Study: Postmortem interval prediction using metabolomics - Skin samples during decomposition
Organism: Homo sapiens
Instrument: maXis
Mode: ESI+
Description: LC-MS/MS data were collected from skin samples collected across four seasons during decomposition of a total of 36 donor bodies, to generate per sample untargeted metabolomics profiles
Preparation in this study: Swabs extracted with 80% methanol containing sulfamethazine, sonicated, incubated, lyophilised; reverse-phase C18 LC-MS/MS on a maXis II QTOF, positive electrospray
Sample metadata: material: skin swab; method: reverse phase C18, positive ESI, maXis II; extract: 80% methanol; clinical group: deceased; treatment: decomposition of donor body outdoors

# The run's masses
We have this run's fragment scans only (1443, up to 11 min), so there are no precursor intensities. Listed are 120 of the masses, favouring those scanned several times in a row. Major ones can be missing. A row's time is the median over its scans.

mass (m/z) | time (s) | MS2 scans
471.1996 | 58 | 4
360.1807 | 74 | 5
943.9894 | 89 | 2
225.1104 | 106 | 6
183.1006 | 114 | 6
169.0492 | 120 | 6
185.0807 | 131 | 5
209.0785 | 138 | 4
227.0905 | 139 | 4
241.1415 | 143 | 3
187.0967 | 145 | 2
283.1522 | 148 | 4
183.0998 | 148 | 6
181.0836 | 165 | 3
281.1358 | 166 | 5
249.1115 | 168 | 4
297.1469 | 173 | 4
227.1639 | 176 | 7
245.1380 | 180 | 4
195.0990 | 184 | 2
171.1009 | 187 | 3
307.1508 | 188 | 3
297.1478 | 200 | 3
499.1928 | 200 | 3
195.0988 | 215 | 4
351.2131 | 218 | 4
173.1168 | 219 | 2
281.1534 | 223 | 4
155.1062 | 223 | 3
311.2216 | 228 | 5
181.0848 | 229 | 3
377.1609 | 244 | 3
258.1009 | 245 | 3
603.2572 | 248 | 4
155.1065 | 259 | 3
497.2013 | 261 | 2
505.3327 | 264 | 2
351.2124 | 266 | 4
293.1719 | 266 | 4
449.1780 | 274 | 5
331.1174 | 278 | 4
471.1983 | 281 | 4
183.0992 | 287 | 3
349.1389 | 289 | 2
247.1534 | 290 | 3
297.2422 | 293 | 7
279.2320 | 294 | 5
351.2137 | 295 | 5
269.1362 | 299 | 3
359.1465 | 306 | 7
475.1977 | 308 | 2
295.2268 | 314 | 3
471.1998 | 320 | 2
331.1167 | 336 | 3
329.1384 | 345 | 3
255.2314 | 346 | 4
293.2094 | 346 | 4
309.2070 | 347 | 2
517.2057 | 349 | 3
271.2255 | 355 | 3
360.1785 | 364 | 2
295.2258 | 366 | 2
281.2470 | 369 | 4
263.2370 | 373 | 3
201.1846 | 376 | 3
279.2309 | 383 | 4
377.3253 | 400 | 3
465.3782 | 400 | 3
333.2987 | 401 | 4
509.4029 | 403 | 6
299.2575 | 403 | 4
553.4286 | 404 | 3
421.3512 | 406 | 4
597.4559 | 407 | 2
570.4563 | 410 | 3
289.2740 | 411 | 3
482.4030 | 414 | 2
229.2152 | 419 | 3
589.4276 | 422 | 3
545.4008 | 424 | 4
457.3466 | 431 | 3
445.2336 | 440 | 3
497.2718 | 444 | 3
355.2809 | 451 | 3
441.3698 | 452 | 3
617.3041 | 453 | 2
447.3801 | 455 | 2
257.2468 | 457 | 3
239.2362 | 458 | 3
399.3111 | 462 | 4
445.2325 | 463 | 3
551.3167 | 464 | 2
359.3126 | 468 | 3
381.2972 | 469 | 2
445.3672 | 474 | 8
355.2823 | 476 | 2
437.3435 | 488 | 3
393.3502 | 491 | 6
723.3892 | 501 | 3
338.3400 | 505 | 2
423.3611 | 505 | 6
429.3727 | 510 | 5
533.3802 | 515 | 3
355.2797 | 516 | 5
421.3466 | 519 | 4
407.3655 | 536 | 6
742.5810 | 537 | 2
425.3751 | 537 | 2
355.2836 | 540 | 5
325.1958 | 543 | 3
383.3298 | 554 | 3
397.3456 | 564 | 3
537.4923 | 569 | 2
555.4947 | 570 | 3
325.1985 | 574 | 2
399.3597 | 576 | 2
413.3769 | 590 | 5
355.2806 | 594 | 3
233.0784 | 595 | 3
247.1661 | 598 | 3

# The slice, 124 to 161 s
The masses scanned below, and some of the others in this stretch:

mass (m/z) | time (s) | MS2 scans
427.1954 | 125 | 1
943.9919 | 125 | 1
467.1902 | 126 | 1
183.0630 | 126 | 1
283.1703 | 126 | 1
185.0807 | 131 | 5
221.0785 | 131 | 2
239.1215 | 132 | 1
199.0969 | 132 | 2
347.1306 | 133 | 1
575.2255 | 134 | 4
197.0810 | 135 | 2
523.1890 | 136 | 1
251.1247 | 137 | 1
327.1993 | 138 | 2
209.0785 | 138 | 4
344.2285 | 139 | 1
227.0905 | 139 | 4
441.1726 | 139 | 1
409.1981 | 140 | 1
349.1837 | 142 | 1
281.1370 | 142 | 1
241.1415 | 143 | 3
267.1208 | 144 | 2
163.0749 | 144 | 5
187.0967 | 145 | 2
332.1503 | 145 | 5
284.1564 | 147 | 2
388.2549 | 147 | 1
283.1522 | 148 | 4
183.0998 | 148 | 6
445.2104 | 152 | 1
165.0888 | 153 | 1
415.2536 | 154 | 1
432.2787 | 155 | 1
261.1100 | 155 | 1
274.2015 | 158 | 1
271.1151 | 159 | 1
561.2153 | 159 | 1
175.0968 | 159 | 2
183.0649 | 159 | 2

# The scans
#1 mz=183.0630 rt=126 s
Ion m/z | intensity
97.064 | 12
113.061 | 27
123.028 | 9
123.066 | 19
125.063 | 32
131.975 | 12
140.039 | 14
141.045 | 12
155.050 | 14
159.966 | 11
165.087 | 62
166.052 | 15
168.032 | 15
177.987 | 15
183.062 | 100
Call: Composition C7H12NaO4+; not identified further. Another ion of the same compound would help confirm this.

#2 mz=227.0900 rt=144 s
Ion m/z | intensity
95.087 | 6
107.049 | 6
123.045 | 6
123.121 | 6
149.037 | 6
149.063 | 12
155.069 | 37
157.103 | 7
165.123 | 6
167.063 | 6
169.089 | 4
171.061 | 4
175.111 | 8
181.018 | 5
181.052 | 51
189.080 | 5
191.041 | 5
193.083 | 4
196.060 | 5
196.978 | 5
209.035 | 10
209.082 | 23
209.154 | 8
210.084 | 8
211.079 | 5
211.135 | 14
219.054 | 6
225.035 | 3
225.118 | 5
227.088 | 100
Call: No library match. Formula: undetermined. Mass differences fit H2O to 209.082. By mass alone: 95.087 C7H11+.

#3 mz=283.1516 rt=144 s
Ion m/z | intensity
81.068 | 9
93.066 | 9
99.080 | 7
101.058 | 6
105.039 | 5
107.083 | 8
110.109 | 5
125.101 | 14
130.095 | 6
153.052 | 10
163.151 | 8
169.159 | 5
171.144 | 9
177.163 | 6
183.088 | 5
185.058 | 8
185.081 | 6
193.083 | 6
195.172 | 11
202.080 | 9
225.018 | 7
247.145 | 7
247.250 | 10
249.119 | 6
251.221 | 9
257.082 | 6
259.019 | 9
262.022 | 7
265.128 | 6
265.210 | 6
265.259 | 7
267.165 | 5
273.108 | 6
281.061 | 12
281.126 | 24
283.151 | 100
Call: Best ion formula, uncertain: C15H23O5+. This scan alone may not settle the call.

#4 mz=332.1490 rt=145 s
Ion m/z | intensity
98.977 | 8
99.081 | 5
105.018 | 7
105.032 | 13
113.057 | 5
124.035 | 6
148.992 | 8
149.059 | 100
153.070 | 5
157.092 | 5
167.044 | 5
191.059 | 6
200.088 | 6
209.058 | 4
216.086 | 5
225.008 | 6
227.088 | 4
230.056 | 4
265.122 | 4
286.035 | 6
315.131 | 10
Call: Assigned product ions: 216.086 C9H14NO5+, 153.070 C12H9+, 149.059 C9H9O2+, 105.032 C7H5O+, 105.018 C3H5O4+, 99.081 C6H11O+. Best ion formula, uncertain: C18H22NO5+.

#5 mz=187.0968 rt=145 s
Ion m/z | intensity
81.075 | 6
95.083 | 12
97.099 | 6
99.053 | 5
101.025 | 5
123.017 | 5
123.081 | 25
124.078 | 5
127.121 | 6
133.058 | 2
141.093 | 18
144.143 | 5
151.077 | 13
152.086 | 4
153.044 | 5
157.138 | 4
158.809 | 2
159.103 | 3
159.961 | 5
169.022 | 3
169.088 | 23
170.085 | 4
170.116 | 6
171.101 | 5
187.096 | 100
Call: Assigned ions: 169.088 C9H13O3+, 151.077 C9H11O2+, 123.081 C8H11O+, 101.025 C4H5O3+. Ion C9H15O4+, likely [M+H]+ of C9H14O4; structure open.

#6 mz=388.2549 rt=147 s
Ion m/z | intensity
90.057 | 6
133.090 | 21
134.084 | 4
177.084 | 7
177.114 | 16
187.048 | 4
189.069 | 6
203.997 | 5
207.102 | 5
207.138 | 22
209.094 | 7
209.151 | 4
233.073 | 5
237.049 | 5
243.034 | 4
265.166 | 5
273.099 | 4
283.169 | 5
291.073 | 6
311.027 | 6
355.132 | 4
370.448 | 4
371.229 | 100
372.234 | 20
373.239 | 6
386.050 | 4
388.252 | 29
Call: Best ion formula, uncertain: C16H38NO9+. Another ion of the same compound would help confirm this.

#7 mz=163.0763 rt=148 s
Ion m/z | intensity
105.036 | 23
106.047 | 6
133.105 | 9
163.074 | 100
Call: Composition C10H11O2+; not identified further. This scan alone may not settle the call.

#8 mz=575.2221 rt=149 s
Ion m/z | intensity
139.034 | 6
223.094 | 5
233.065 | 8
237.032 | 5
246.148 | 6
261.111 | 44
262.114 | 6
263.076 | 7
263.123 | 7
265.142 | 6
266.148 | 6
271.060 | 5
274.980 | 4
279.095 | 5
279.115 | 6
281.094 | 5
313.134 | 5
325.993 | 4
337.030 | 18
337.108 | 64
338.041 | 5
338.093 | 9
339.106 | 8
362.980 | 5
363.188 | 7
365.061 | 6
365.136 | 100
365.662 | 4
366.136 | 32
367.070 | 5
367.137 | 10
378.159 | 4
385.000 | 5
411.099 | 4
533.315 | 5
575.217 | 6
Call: Ion C31H36NaO9+, likely [M+Na]+ of C31H36O9; structure open. This scan alone may not settle the call.

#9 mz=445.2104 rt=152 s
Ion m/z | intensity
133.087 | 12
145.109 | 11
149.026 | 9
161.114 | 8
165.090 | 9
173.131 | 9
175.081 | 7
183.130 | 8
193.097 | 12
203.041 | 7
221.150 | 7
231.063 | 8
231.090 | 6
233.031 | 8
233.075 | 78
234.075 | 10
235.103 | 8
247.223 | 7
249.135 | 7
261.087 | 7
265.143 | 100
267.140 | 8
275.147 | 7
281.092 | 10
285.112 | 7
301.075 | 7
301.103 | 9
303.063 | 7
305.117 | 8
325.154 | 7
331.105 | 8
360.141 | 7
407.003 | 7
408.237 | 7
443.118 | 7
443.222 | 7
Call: Ion C21H33O10+, likely [M+H]+ of C21H32O10; structure open. This scan alone may not settle the call.
Ranked candidates for C21H32O10 [M+H]+: 35% dihydrophaseic acid 4-O-glucoside, CC(C=CC1(O)C2(C)COC1(C)CC(OC1OC(CO)C(O)C(O)C1O)C2)=CC(=O)O; 65% none of these

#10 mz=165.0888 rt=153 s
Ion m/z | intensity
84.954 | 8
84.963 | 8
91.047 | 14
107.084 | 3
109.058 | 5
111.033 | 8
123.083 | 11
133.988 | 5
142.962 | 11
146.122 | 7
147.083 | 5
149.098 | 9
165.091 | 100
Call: Best ion formula, uncertain: C10H13O2+. This scan alone may not settle the call.

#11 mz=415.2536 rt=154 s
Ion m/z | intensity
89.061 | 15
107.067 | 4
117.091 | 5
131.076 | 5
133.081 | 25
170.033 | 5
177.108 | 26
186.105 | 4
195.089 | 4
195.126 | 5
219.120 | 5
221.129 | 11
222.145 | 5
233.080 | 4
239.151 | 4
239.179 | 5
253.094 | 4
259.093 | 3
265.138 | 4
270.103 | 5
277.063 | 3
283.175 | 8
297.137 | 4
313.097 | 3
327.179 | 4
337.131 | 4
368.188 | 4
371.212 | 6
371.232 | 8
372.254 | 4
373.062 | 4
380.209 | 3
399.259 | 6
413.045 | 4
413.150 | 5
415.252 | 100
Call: Composition C18H39O10+; not identified further. This scan alone may not settle the call.

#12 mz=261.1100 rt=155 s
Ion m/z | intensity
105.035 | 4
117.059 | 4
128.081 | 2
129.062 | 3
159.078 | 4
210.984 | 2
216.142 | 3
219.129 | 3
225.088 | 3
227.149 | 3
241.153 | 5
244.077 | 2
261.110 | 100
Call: Best ion formula, uncertain: C13H18NaO4+. Another ion of the same compound would help confirm this.

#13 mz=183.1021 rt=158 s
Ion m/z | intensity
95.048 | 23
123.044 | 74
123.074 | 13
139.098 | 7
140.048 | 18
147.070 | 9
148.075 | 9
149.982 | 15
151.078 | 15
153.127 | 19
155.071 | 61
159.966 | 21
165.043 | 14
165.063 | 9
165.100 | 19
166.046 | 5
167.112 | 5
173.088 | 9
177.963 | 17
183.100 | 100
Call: Fragments: 155.071 C8H11O3+, 123.044 C7H7O2+, 95.048 C6H7O+. Best ion formula, uncertain: C10H15O3+.

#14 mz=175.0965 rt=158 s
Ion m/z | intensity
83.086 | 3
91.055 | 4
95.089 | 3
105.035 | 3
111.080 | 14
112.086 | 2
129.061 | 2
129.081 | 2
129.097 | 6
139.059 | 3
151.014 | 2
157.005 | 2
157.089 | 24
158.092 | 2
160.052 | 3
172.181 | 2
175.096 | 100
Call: Assigned product ions: 111.080 C7H11O+, 91.055 C7H7+, 83.086 C6H11+. Ion C8H15O4+, likely [M+H]+ of C8H14O4; structure open.

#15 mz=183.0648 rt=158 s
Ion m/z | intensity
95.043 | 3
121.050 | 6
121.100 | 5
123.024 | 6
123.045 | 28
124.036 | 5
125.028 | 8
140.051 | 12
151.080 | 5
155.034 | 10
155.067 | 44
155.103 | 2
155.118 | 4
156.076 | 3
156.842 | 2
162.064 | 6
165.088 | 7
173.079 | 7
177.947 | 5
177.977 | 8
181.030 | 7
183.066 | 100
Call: Peaks explained: 155.034 C7H7O4+, 123.045 C7H7O2+. Ion C9H11O4+, likely [M+H]+ of C9H10O4; structure open.

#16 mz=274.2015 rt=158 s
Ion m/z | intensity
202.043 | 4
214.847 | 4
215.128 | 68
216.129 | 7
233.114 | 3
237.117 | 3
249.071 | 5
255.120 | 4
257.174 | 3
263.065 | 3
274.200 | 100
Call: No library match. Candidate ion formulas, none certain: C14H28NO4+, score 0.10. Mass differences fit C3H9N to 215.128.

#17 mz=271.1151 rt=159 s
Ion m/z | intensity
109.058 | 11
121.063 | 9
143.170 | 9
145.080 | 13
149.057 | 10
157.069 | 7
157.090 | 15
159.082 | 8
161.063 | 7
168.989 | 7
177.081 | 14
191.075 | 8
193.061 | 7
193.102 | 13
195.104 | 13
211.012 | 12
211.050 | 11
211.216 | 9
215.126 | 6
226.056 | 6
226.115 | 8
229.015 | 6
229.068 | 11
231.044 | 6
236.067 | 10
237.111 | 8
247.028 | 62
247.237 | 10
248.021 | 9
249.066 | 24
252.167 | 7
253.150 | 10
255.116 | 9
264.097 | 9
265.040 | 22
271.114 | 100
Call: Composition C11H20NaO6+; not identified further. Another ion of the same compound would help confirm this. Much of the strong signal is not assigned to this ion.

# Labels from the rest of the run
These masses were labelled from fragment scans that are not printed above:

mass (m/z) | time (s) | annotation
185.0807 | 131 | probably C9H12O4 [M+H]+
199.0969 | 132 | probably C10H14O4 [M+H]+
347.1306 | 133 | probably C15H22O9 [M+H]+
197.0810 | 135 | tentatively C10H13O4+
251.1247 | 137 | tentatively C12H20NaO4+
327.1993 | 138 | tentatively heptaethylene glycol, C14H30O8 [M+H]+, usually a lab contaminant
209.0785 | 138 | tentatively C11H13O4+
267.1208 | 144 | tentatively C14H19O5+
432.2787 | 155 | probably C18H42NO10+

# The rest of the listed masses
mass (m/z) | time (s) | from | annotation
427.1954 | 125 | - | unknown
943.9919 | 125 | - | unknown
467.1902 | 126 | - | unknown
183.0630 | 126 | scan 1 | probably C7H12NaO4+
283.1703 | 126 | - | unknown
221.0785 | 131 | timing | probably [M+Na]+ of the molecule that gives 199.0969 (C10H14O4)
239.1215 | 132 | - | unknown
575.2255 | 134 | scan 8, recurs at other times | probably C31H36O9 [M+Na]+ (perhaps background, or a peak's tail)
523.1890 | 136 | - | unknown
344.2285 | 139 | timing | probably [M+NH4]+ of the molecule that gives 327.1993 (tentatively heptaethylene glycol), usually a lab contaminant
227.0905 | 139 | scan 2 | unknown
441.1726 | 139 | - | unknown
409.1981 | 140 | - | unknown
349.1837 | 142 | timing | probably [M+Na]+ of the molecule that gives 327.1993 (tentatively heptaethylene glycol), usually a lab contaminant
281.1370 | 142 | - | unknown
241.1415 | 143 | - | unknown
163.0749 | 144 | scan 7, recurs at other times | probably C10H11O2+ (perhaps background, or a peak's tail)
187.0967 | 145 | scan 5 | probably C9H14O4 [M+H]+
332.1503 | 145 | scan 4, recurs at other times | tentatively C18H22NO5+ (perhaps background, or a peak's tail)
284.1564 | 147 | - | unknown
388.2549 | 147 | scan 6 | tentatively C16H38NO9+
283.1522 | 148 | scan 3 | tentatively C15H23O5+
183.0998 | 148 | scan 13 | tentatively C10H15O3+
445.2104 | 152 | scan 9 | probably C21H32O10 [M+H]+
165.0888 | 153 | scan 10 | tentatively C10H13O2+
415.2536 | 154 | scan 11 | probably C18H39O10+
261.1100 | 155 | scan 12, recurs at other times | tentatively C13H18NaO4+ (perhaps background, or a peak's tail)
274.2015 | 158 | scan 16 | unknown
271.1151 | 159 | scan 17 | probably C11H20NaO6+ (the spectrum may be mixed)
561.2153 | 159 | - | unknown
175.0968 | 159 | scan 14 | probably C8H14O4 [M+H]+
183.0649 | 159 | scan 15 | probably C9H10O4 [M+H]+

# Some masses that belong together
- At 132 s, 2 masses probably come from one molecule, C10H14O4: 199.0969 [M+H]+ and 221.0785 [M+Na]+.
- At 138 s, 3 masses probably come from one molecule, tentatively heptaethylene glycol (C14H30O8), usually a lab contaminant: 327.1993 [M+H]+, 349.1837 [M+Na]+ and 344.2285 [M+NH4]+.